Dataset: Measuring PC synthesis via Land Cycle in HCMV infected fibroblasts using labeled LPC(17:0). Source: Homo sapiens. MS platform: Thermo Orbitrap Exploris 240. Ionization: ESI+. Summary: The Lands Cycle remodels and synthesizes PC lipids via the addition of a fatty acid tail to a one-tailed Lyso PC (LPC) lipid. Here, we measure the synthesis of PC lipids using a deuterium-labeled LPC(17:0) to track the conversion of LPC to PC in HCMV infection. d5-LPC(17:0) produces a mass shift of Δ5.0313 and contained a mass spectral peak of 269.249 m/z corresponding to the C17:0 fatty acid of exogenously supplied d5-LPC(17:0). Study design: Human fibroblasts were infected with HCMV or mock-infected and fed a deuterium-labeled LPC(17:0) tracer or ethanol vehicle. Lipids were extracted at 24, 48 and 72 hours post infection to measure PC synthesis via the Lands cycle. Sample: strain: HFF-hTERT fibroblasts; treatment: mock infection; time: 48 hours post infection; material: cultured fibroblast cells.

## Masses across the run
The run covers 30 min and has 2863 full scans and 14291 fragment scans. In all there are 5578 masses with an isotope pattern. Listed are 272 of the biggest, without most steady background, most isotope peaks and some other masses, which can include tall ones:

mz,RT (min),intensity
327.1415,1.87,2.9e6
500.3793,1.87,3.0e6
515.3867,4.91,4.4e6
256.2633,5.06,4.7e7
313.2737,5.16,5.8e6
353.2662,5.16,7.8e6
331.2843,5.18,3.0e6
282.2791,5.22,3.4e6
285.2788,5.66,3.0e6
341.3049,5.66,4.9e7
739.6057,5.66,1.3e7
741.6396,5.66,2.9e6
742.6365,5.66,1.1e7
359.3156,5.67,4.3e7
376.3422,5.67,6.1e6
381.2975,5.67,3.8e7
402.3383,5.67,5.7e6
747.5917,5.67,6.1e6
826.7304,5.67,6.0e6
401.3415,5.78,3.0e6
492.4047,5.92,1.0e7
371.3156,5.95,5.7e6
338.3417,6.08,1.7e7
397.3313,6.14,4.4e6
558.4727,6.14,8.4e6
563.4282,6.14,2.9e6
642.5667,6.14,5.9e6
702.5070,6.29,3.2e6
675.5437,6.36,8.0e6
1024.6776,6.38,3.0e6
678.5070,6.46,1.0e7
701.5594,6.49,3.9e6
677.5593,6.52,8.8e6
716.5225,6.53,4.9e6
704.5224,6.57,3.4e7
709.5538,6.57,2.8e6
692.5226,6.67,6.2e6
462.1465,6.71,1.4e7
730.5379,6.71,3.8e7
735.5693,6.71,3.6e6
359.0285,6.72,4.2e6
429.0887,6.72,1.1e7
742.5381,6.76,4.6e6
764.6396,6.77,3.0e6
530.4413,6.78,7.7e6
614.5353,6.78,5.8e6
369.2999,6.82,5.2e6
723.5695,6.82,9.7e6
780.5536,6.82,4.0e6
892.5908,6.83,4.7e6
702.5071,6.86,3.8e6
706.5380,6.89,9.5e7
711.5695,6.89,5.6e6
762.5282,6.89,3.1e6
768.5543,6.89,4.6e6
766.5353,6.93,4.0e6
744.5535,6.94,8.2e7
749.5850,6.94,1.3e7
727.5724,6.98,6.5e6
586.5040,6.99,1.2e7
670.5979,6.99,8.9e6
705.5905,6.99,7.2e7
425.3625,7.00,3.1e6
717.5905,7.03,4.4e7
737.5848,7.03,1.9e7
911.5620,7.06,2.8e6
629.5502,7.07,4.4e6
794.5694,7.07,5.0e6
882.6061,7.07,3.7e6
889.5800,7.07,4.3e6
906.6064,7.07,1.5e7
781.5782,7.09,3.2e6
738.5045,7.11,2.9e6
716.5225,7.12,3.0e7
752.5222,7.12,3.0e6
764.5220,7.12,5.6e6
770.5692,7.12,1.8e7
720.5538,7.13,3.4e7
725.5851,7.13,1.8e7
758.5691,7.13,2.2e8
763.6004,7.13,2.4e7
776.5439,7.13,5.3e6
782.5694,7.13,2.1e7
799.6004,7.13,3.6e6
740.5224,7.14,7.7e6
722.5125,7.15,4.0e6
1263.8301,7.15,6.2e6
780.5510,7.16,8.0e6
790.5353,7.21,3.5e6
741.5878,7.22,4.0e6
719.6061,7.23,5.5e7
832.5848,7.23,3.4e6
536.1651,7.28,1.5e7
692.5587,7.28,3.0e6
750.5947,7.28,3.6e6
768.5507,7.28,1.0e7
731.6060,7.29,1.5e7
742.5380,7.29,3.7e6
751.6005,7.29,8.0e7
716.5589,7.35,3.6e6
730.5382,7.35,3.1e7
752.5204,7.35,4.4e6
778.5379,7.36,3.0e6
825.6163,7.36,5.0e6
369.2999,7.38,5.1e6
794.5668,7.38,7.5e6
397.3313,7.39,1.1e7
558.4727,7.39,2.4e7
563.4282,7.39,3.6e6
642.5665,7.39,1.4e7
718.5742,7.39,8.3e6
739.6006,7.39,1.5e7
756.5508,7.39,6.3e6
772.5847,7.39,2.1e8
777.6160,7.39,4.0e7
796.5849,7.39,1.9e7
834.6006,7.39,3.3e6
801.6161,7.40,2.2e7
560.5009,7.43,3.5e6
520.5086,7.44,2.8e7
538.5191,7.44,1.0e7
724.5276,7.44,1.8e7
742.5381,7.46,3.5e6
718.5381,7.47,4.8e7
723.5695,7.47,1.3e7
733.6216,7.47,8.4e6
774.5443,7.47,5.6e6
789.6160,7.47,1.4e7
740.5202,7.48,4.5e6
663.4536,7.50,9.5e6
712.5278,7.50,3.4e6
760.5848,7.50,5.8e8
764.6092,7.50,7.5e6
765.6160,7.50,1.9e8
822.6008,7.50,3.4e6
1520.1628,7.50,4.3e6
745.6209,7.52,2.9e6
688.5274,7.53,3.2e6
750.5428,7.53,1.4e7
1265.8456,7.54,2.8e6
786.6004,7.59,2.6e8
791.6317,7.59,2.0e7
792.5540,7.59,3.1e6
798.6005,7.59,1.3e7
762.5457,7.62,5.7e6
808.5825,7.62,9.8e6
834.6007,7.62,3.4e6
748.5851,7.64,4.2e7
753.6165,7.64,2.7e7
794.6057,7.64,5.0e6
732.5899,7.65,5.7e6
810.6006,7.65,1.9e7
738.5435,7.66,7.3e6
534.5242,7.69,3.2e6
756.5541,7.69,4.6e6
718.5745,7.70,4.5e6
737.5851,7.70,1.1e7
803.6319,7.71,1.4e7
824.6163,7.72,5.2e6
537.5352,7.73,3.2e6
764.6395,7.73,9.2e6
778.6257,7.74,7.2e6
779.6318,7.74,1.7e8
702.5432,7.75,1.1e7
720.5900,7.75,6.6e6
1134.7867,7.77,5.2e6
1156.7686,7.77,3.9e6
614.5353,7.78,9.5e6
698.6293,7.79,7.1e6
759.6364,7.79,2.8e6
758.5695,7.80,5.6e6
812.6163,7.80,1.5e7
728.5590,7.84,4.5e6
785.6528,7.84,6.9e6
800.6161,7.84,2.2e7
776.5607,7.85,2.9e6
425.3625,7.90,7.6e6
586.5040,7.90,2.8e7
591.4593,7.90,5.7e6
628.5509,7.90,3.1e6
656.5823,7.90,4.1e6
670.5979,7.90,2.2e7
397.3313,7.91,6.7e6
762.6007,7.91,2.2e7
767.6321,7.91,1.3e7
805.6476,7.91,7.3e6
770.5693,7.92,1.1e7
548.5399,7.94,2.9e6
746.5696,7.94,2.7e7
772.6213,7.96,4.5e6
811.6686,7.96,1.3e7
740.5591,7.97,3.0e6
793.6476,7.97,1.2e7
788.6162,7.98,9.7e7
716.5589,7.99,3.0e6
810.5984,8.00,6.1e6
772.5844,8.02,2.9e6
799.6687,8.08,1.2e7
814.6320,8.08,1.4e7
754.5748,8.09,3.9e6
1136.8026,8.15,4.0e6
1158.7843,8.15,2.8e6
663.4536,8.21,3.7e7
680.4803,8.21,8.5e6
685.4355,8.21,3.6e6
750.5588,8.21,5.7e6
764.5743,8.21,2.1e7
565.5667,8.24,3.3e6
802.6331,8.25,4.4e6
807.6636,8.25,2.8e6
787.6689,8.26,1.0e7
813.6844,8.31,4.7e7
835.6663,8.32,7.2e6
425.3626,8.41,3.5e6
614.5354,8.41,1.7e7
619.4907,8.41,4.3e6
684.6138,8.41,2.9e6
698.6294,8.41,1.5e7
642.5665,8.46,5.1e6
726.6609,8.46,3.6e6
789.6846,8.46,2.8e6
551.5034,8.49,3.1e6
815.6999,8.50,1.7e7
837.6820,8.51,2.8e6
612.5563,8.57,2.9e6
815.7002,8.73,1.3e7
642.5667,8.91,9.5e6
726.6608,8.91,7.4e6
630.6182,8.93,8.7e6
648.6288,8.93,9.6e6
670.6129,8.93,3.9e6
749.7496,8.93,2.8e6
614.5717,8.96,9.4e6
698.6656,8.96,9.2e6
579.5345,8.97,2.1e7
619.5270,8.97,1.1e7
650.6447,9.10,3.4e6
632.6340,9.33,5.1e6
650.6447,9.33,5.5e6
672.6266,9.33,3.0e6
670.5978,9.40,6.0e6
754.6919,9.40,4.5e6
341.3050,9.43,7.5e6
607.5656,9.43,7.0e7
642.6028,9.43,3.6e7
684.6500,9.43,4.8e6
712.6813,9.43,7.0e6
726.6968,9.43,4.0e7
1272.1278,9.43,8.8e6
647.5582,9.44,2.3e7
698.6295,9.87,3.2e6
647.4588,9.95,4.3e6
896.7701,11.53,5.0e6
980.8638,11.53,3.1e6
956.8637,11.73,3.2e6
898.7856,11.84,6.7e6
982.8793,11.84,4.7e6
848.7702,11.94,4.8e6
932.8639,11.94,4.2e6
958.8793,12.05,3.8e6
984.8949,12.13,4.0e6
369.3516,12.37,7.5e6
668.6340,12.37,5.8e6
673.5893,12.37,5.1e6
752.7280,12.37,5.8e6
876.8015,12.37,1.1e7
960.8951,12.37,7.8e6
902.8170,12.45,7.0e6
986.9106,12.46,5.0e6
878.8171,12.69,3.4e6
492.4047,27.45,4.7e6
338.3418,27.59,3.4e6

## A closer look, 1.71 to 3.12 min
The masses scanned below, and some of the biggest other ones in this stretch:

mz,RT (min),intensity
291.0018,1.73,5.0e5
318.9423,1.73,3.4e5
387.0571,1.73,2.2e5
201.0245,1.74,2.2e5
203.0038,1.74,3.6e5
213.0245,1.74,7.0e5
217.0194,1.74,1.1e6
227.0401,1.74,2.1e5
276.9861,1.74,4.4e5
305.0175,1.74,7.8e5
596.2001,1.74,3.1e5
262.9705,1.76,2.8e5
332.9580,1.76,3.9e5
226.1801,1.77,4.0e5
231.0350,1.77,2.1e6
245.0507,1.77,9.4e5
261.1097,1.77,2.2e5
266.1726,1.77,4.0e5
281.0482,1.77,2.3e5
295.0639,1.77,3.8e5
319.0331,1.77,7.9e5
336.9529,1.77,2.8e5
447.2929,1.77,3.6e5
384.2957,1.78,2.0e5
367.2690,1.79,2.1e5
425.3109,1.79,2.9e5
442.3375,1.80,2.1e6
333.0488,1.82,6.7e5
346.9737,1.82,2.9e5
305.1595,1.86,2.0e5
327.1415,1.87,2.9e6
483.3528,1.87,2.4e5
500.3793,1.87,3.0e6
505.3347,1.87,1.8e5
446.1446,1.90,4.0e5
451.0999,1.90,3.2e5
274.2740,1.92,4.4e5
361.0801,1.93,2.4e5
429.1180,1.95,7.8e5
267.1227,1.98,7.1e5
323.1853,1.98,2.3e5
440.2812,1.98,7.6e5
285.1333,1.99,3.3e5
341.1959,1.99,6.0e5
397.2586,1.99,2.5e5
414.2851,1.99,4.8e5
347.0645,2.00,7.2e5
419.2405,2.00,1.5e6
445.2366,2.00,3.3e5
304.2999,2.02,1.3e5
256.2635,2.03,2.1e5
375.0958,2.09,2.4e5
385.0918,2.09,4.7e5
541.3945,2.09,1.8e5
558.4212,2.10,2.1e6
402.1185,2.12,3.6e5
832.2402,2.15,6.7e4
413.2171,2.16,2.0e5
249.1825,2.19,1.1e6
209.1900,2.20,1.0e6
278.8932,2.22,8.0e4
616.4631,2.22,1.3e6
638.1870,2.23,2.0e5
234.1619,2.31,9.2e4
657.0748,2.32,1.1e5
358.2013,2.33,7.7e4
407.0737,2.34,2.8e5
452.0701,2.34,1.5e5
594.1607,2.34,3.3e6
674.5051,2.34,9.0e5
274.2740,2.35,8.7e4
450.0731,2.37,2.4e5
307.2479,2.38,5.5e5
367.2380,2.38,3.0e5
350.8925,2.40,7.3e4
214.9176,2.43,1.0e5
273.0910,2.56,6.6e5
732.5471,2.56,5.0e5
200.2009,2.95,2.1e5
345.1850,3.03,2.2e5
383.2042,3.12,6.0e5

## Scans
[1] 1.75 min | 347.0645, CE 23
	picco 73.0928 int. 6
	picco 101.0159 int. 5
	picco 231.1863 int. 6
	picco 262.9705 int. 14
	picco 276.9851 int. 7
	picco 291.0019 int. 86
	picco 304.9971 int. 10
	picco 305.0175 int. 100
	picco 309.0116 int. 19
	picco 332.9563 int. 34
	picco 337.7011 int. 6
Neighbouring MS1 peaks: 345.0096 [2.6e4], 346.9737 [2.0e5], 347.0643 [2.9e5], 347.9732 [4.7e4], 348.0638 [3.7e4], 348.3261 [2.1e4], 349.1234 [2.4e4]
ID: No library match. Formula: undetermined. Neutral losses: C3H6 to 305.0175, C4H8 to 291.0019.

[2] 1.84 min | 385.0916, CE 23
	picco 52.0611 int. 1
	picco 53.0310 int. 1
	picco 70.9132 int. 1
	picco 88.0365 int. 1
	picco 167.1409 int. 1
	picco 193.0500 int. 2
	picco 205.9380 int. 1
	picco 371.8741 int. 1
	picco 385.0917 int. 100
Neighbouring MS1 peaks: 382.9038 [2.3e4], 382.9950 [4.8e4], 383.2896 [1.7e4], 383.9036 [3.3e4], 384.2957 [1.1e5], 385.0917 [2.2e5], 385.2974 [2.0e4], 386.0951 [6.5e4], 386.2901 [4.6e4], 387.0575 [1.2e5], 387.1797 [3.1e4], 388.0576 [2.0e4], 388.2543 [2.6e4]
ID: Ion formula probably C20H17O8+. This scan alone may not settle the call.

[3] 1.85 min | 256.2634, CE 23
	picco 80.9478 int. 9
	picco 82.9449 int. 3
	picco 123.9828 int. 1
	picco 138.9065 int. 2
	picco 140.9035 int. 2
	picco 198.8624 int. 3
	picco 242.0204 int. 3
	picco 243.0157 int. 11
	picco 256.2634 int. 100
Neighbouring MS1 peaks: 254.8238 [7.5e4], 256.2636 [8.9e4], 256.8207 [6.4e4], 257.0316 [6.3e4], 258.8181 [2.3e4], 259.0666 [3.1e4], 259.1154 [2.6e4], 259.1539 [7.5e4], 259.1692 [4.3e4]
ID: Ion formula probably C16H34NO+. This scan alone may not settle the call.

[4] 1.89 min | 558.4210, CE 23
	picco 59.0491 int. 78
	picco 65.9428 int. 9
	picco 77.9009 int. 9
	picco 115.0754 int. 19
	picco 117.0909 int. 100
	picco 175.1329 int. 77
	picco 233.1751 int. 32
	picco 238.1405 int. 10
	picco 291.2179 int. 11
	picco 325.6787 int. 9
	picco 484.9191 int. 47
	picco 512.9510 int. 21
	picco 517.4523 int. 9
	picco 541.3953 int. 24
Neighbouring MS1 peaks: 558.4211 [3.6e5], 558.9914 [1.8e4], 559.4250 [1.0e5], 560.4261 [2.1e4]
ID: [M+NH4]+ of C27H56O10, probably PPG (9), CC(O)COC(C)COC(C)COC(C)COC(C)COC(C)COC(C)COC(C)COC(C)CO. Class: Organooxygen compounds.
Annotated peaks: 541.3953 C27H57O10+ (loss of NH3); 233.1751 C12H25O4+; 175.1329 C9H19O3+; 117.0909 C6H13O2+; 115.0754 C6H11O2+; 59.0491 C3H7O+
Ranked candidates for C27H56O10 [M+NH4]+: PPG (9), CC(O)COC(C)COC(C)COC(C)COC(C)COC(C)COC(C)COC(C)COC(C)CO 0.85; other 0.15

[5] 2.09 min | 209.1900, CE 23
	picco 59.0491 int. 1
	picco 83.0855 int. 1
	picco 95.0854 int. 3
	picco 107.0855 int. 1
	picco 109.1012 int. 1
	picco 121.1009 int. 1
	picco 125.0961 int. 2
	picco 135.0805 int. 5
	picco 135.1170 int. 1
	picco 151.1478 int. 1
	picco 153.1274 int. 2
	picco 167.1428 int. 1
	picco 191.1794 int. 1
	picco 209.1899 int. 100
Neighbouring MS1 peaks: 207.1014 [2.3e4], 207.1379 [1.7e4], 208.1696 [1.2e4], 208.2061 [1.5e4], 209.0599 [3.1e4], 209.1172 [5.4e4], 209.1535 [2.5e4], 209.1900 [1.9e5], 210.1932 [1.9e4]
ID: Composition C14H25O+; not identified further.
Annotated peaks: 209.1899 C14H25O+ precursor; 191.1794 C14H23+ (loss of H2O); 167.1428 C11H19O+ (loss of C3H6); 153.1274 C10H17O+ (loss of C4H8); 151.1478 C11H19+ (loss of C3H6O); 135.1170 C10H15+ (loss of C4H10O); 125.0961 C8H13O+ (loss of C6H12); 121.1009 C9H13+ (loss of C5H12O); 109.1012 C8H13+; 107.0855 C8H11+; 95.0854 C7H11+; 83.0855 C6H11+; 59.0491 C3H7O+

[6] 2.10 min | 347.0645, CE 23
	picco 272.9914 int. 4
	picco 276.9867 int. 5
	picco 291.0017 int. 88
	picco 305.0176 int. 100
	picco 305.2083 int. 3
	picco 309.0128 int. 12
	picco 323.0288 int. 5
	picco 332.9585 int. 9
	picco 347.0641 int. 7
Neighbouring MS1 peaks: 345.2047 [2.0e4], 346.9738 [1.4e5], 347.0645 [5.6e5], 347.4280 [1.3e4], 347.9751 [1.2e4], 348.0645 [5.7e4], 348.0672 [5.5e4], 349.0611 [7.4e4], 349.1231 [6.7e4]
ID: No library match. Tentative formulas, best first: C10H19O11S+, score 0.08. Neutral losses: C3H6 to 305.0176, C4H8 to 291.0017.

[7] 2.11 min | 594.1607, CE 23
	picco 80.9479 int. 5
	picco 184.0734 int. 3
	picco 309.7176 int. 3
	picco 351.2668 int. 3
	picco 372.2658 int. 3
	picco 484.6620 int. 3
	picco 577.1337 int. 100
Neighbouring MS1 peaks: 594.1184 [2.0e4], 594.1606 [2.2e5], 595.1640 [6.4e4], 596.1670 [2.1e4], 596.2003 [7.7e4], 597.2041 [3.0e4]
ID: Ion formula probably C30H28NO12+.
Annotated peaks: 577.1337 C30H25O12+ (loss of NH3)

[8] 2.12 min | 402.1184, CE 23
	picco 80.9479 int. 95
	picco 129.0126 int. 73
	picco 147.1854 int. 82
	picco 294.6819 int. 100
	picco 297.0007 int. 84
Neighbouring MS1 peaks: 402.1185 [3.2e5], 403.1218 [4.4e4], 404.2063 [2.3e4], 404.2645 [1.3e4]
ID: Ion formula probably C20H20NO8+. Another ion of the same compound would help confirm this. Much of the strong signal is not assigned to this ion.

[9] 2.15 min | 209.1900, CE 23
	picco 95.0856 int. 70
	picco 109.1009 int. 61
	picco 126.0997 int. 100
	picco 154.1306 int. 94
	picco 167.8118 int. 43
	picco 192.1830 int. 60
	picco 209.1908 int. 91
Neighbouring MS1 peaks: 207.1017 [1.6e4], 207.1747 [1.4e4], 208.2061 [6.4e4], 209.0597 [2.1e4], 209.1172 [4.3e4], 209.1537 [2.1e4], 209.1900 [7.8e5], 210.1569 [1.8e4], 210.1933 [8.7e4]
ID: Composition C14H25O+; not identified further. This scan alone may not settle the call. Much of the strong signal is not assigned to this ion.

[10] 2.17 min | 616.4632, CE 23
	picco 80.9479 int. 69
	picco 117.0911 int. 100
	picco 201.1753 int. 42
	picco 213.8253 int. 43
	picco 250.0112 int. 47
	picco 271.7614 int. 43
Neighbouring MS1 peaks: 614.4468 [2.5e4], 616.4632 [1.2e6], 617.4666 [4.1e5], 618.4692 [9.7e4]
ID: Ion formula probably C30H66NO11+. This scan alone may not settle the call. Much of the strong signal is not assigned to this ion.

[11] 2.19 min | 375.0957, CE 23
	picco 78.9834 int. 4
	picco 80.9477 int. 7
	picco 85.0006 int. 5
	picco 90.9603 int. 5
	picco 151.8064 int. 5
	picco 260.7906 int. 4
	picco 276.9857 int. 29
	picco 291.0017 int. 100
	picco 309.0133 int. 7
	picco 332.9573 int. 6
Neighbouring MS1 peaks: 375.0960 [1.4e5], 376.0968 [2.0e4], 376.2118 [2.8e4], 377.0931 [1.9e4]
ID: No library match. Tentative formulas, best first: C12H23O11S+, score 0.12.

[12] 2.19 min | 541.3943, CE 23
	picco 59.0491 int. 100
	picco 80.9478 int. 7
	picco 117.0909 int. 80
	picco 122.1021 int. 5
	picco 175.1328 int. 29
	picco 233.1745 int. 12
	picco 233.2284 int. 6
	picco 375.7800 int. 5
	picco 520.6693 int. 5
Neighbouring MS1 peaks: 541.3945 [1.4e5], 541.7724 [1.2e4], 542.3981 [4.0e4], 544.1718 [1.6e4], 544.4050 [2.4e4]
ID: This mass peaks at the same time as that of scan 4, and the two masses fit one molecule, C27H56O10, as [M+NH4]+ there and [M+H]+ here. Best structure, with high confidence: PPG (9), CC(O)COC(C)COC(C)COC(C)COC(C)COC(C)COC(C)COC(C)COC(C)CO (C27H56O10, [M+H]+).
Annotated peaks: 233.1745 C12H25O4+; 175.1328 C9H19O3+; 117.0909 C6H13O2+; 59.0491 C3H7O+
Ranked candidates for C27H56O10 [M+H]+: PPG (9), CC(O)COC(C)COC(C)COC(C)COC(C)COC(C)COC(C)COC(C)COC(C)CO 0.91; other 0.09

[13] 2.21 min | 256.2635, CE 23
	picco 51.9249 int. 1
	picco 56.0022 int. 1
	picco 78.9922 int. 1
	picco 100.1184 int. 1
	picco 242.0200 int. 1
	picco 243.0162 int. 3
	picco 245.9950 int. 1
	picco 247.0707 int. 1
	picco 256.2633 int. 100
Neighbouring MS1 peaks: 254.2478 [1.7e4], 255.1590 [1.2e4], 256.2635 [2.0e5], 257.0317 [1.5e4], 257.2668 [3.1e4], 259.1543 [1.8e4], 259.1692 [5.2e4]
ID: Ion formula probably C16H34NO+. This scan alone may not settle the call.

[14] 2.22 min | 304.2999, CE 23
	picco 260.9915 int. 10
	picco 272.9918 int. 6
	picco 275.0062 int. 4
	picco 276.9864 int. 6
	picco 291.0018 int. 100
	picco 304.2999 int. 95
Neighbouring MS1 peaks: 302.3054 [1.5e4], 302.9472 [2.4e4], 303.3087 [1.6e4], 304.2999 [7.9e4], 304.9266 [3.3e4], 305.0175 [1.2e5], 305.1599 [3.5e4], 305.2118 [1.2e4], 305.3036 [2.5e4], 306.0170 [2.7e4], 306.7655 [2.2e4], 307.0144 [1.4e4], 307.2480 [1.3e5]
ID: Ion formula probably C21H38N+. Much of the strong signal is not assigned to this ion.

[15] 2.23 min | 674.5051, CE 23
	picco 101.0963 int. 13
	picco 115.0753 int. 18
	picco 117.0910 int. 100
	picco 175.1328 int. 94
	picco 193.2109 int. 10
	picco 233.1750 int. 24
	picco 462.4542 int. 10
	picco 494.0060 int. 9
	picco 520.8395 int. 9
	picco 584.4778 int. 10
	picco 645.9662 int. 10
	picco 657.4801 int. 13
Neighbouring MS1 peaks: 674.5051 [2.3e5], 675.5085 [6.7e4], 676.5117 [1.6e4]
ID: Tentatively PPG (11), CC(O)COC(C)COC(C)COC(C)COC(C)COC(C)COC(C)COC(C)COC(C)COC(C)COC(C)CO (C33H68O12, [M+NH4]+).
Annotated peaks: 233.1750 C12H25O4+; 175.1328 C9H19O3+; 117.0910 C6H13O2+; 115.0753 C6H11O2+; 101.0963 C6H13O+
Ranked candidates for C33H68O12 [M+NH4]+: PPG (11), CC(O)COC(C)COC(C)COC(C)COC(C)COC(C)COC(C)COC(C)COC(C)COC(C)COC(C)CO 0.68; other 0.32

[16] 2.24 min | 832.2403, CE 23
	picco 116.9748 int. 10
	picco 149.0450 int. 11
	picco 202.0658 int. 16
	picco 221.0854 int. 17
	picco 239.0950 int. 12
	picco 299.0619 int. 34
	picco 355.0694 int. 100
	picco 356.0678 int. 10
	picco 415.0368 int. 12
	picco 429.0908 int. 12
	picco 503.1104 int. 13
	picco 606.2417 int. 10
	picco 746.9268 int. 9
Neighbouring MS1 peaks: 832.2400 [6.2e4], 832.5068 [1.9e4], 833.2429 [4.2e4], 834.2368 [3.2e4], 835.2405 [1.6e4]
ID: Reads as siloxane background ion. This scan alone may not settle the call.

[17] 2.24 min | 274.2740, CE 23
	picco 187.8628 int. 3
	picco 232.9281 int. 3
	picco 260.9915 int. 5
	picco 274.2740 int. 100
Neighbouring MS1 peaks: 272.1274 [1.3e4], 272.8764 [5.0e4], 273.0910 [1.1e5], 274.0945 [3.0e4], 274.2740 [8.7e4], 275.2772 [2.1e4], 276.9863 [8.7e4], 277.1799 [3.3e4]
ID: Ion formula probably C16H36NO2+.

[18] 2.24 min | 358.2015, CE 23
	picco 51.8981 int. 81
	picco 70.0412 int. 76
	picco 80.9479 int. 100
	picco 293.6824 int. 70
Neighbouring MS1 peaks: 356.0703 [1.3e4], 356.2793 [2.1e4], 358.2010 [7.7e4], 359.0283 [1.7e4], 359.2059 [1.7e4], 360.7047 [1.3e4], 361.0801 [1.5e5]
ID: Ion formula probably C21H28NO4+.

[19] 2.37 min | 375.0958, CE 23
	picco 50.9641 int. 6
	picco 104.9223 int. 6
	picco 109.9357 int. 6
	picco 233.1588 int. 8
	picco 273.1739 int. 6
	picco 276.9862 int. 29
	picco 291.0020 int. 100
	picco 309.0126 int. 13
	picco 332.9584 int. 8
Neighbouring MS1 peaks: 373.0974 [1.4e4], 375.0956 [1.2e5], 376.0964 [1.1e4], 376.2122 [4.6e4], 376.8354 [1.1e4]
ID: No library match. Tentative formulas, best first: C20H24BrO2+, score 0.14.

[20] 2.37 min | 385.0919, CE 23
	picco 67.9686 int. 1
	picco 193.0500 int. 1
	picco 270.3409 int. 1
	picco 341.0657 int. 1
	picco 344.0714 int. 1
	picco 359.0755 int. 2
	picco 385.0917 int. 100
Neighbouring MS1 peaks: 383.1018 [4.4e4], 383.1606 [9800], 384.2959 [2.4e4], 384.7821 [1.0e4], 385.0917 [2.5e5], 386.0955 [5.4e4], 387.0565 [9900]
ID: Ion formula probably C20H17O8+.
Annotated peaks: 385.0917 C20H17O8+ precursor; 359.0755 C18H15O8+ (loss of C2H2); 341.0657 C18H13O7+ (loss of C2H4O); 193.0500 C10H9O4+

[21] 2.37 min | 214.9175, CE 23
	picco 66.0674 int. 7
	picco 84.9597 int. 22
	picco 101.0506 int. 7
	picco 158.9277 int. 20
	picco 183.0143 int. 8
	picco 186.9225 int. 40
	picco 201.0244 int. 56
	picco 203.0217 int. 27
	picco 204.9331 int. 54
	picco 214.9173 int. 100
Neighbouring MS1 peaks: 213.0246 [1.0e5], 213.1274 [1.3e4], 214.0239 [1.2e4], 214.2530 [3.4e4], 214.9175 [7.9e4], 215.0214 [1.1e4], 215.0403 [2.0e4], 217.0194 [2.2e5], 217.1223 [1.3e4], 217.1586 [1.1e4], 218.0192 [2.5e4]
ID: Reads as inorganic or metal-containing ion.

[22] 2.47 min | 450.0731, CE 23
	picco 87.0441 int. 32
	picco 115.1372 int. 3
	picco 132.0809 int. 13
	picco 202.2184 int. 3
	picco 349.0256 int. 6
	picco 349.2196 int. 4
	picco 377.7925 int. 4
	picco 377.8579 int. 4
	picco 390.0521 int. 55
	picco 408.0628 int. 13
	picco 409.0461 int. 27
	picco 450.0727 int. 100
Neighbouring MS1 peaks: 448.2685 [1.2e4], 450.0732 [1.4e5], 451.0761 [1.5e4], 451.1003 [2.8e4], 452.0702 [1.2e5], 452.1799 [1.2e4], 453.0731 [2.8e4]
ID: Composition C19H18Cl2N5O4+; not identified further. Class: Benzene and substituted derivatives.
Annotated peaks: 450.0727 C19H18Cl2N5O4+ precursor; 409.0461 C17H15Cl2N4O4+ (loss of C2H3N); 408.0628 C17H16Cl2N5O3+ (loss of C2H2O); 390.0521 C17H14Cl2N5O2+ (loss of C2H4O2); 349.0256 C15H11Cl2N4O2+; 132.0809 C9H10N+; 87.0441 C4H7O2+

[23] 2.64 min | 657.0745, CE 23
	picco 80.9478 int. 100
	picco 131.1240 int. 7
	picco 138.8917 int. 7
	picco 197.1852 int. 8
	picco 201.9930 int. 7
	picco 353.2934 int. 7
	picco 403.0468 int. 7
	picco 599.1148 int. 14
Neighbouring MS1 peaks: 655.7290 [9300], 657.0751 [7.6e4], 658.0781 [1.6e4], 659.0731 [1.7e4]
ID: Reads as inorganic or metal-containing ion. This scan alone may not settle the call.

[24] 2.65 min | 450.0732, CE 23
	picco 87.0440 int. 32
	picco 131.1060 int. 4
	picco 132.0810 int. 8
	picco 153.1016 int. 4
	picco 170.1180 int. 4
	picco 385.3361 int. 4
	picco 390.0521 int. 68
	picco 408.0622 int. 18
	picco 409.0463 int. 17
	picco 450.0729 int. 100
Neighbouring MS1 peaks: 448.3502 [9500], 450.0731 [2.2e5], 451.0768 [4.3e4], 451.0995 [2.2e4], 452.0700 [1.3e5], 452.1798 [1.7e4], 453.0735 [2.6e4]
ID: [M+H]+ of C19H17Cl2N5O4, probably CC(=O)OCCN(CCC#N)c1ccc(N=Nc2c(Cl)cc([N+](=O)[O-])cc2Cl)cc1.
Annotated peaks: 450.0729 C19H18Cl2N5O4+ precursor; 409.0463 C17H15Cl2N4O4+ (loss of C2H3N); 408.0622 C17H16Cl2N5O3+ (loss of C2H2O); 390.0521 C17H14Cl2N5O2+ (loss of C2H4O2); 153.1016 C8H13N2O+; 132.0810 C9H10N+; 87.0440 C4H7O2+
Ranked candidates for C19H17Cl2N5O4 [M+H]+: CC(=O)OCCN(CCC#N)c1ccc(N=Nc2c(Cl)cc([N+](=O)[O-])cc2Cl)cc1 0.77; other 0.23

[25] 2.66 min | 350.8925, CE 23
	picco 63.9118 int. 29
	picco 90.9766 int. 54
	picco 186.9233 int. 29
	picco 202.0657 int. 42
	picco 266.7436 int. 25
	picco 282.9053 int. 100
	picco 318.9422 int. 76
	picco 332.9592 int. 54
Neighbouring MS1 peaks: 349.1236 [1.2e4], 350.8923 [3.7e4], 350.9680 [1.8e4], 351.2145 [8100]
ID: Reads as inorganic or metal-containing ion.

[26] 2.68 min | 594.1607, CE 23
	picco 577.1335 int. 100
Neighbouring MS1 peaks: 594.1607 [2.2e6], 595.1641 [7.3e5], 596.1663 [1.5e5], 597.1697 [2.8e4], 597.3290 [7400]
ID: Ion formula probably C30H28NO12+.
Annotated peaks: 577.1335 C30H25O12+ (loss of NH3)

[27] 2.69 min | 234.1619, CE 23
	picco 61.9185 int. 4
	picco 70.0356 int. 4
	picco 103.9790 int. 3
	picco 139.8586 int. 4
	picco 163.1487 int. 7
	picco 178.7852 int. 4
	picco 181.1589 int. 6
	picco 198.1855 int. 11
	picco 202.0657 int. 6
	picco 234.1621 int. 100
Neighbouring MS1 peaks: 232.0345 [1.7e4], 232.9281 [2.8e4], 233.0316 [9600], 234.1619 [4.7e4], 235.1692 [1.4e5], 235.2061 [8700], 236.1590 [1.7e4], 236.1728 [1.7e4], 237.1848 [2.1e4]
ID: Ion formula probably C12H25ClNO+. This scan alone may not settle the call.

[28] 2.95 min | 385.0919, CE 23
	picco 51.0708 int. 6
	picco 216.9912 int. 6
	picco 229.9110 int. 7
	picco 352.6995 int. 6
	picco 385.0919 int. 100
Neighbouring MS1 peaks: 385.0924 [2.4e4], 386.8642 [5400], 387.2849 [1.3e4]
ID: Ion formula probably C20H17O8+. This scan alone may not settle the call.

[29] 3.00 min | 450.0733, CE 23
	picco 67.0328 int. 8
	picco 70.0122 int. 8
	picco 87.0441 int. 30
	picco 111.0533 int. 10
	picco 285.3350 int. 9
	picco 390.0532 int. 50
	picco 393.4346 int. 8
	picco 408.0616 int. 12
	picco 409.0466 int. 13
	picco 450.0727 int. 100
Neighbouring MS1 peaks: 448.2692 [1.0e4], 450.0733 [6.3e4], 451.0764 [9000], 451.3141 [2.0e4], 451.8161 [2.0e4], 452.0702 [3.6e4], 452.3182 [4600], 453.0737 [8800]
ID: Composition C19H18Cl2N5O4+; not identified further.

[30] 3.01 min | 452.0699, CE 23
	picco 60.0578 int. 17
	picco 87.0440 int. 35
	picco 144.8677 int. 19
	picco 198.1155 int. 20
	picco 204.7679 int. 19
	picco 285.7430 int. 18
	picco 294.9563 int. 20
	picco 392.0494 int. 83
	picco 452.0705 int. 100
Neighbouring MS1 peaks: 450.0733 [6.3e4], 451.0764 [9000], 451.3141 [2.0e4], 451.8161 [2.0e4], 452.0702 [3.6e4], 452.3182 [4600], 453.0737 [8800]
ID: Ion formula probably C19H18Cl2N5O4+. What was isolated is the M+2 isotope of that ion.

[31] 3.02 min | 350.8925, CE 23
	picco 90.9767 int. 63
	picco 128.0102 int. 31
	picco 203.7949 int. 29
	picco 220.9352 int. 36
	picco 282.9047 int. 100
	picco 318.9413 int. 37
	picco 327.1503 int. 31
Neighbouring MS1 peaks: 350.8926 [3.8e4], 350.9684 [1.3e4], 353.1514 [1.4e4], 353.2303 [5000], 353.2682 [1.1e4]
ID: Reads as inorganic or metal-containing ion.

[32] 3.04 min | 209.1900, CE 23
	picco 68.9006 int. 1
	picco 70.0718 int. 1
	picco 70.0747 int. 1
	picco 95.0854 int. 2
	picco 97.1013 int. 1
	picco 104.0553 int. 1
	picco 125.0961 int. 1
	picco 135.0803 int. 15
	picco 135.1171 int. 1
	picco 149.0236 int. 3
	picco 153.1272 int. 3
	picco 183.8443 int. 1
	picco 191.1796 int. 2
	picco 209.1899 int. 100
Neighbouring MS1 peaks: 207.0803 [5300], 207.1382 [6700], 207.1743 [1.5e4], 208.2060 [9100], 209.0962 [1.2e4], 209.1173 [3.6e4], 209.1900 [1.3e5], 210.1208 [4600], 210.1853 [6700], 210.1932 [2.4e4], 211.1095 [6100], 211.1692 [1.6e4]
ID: C14H25O+; most likely C14H24O as [M+H]+. No structure assigned.

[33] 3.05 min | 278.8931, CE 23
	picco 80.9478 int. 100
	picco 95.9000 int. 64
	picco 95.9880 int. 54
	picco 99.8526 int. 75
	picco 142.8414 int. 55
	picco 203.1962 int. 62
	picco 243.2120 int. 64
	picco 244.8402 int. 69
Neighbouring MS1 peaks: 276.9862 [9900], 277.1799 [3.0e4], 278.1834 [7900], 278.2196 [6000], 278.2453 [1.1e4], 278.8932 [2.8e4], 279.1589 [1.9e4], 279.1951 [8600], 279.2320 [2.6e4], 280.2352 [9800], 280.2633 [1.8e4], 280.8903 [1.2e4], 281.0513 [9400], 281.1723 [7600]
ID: Reads as inorganic or metal-containing ion. The spectrum may be mixed.

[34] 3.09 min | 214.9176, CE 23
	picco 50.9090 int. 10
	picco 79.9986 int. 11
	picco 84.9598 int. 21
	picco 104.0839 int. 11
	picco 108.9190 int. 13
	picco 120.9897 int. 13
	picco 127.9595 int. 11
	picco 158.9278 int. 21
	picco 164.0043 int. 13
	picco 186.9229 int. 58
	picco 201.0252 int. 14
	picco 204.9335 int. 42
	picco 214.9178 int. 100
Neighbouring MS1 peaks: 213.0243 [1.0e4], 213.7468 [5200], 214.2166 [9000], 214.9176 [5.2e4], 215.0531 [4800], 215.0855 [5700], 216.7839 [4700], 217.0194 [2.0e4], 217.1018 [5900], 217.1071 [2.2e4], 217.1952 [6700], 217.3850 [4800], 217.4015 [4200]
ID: Reads as inorganic or metal-containing ion.

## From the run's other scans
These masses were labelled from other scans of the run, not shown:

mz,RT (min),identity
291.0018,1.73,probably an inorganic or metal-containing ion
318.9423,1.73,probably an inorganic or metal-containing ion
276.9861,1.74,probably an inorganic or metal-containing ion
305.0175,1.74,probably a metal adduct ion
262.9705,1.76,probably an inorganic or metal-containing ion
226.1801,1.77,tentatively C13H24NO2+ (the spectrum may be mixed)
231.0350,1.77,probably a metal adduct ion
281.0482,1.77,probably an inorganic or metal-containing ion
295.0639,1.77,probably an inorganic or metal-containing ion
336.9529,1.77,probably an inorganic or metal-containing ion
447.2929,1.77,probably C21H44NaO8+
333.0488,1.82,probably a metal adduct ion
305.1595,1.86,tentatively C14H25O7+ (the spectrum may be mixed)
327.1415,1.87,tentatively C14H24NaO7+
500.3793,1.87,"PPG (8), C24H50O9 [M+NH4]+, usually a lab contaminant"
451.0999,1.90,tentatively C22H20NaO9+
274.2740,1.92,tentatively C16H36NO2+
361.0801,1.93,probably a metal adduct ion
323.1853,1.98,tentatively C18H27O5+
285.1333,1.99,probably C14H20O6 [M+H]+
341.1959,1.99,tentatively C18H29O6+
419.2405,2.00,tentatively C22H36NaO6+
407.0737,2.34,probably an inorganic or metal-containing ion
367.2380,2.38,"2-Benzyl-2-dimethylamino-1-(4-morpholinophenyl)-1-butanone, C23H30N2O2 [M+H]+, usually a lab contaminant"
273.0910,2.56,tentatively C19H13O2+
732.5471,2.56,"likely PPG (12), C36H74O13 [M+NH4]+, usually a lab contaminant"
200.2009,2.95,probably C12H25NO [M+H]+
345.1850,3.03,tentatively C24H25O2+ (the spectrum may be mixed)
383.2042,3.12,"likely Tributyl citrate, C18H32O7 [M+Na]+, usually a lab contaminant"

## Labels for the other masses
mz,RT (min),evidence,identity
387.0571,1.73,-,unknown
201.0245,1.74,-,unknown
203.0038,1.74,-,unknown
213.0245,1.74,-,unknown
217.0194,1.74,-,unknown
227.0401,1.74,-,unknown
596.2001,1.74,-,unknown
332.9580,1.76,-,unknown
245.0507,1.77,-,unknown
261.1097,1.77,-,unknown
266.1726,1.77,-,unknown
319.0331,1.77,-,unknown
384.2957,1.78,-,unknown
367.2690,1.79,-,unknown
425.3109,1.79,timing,probably [M+H]+ of the molecule that gives 447.2929 (C21H44O8)
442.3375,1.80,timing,probably [M+NH4]+ of the molecule that gives 447.2929 (C21H44O8)
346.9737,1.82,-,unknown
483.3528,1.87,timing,"probably [M+H]+ of the molecule that gives 500.3793 (PPG (8)), usually a lab contaminant"
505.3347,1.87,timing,"probably [M+Na]+ of the molecule that gives 500.3793 (PPG (8)), usually a lab contaminant"
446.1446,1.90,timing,probably [M+NH4]+ of the molecule that gives 451.0999 (tentatively C22H20O9)
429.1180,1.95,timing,probably [M+H]+ of the molecule that gives 451.0999 (tentatively C22H20O9)
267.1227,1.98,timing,probably [M+H-H2O]+ of the molecule that gives 285.1333 (C14H20O6)
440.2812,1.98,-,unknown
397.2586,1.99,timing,probably [M+H]+ of the molecule that gives 419.2405 (tentatively C22H36O6)
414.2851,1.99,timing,probably [M+NH4]+ of the molecule that gives 419.2405 (tentatively C22H36O6)
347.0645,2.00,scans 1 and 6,unknown
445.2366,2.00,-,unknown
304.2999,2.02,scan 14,tentatively C21H38N+ (the spectrum may be mixed)
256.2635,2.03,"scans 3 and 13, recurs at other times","tentatively C16H34NO+ (perhaps background, or a peak's tail)"
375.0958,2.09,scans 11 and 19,unknown
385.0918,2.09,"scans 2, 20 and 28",tentatively C20H17O8+
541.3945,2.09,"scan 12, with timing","probably [M+H]+ of the molecule that gives 558.4212 (likely PPG (9)), usually a lab contaminant"
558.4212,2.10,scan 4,"likely PPG (9), C27H56O10 [M+NH4]+, usually a lab contaminant"
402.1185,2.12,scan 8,tentatively C20H20NO8+ (the spectrum may be mixed)
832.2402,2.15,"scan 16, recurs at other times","probably a siloxane background ion (perhaps background, or a peak's tail)"
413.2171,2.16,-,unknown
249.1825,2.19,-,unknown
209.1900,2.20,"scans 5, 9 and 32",probably C14H24O [M+H]+
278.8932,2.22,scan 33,probably an inorganic or metal-containing ion
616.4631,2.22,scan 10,tentatively C30H66NO11+ (the spectrum may be mixed)
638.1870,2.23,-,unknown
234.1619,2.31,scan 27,tentatively C12H25ClNO+
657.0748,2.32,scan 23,probably an inorganic or metal-containing ion
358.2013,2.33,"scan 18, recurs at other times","tentatively C21H28NO4+ (perhaps background, or a peak's tail)"
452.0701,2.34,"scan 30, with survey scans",probably an isotope peak of 450.0731
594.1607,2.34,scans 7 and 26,tentatively C30H28NO12+
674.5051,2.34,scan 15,"tentatively PPG (11), C33H68O12 [M+NH4]+, usually a lab contaminant"
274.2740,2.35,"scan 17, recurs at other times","tentatively C16H36NO2+ (perhaps background, or a peak's tail)"
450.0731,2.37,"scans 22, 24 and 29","likely CC(=O)OCCN(CCC#N)c1ccc(N=Nc2c(Cl)cc([N+](=O)[O-])cc2Cl)cc1, C19H17Cl2N5O4 [M+H]+"
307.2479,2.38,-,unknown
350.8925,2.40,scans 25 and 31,probably an inorganic or metal-containing ion
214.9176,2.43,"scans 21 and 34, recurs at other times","probably an inorganic or metal-containing ion (perhaps background, or a peak's tail)"

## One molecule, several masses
- At 1.77 min, 3 masses probably come from one molecule, C21H44O8: 447.2929 [M+Na]+, 425.3109 [M+H]+ and 442.3375 [M+NH4]+.
- At 1.87 min, 3 masses probably come from one molecule, PPG (8) (C24H50O9), usually a lab contaminant: 500.3793 [M+NH4]+, 483.3528 [M+H]+ and 505.3347 [M+Na]+.
- At 1.90 min, 3 masses probably come from one molecule, C22H20O9: 451.0999 [M+Na]+, 429.1180 [M+H]+ and 446.1446 [M+NH4]+.
- At 1.99 min, 2 masses probably come from one molecule, C14H20O6: 285.1333 [M+H]+ and 267.1227 [M+H-H2O]+.
- At 2.00 min, 3 masses probably come from one molecule, C22H36O6: 419.2405 [M+Na]+, 397.2586 [M+H]+ and 414.2851 [M+NH4]+.
- At 2.10 min, 2 masses probably come from one molecule, likely PPG (9) (C27H56O10), usually a lab contaminant: 558.4212 [M+NH4]+ and 541.3945 [M+H]+.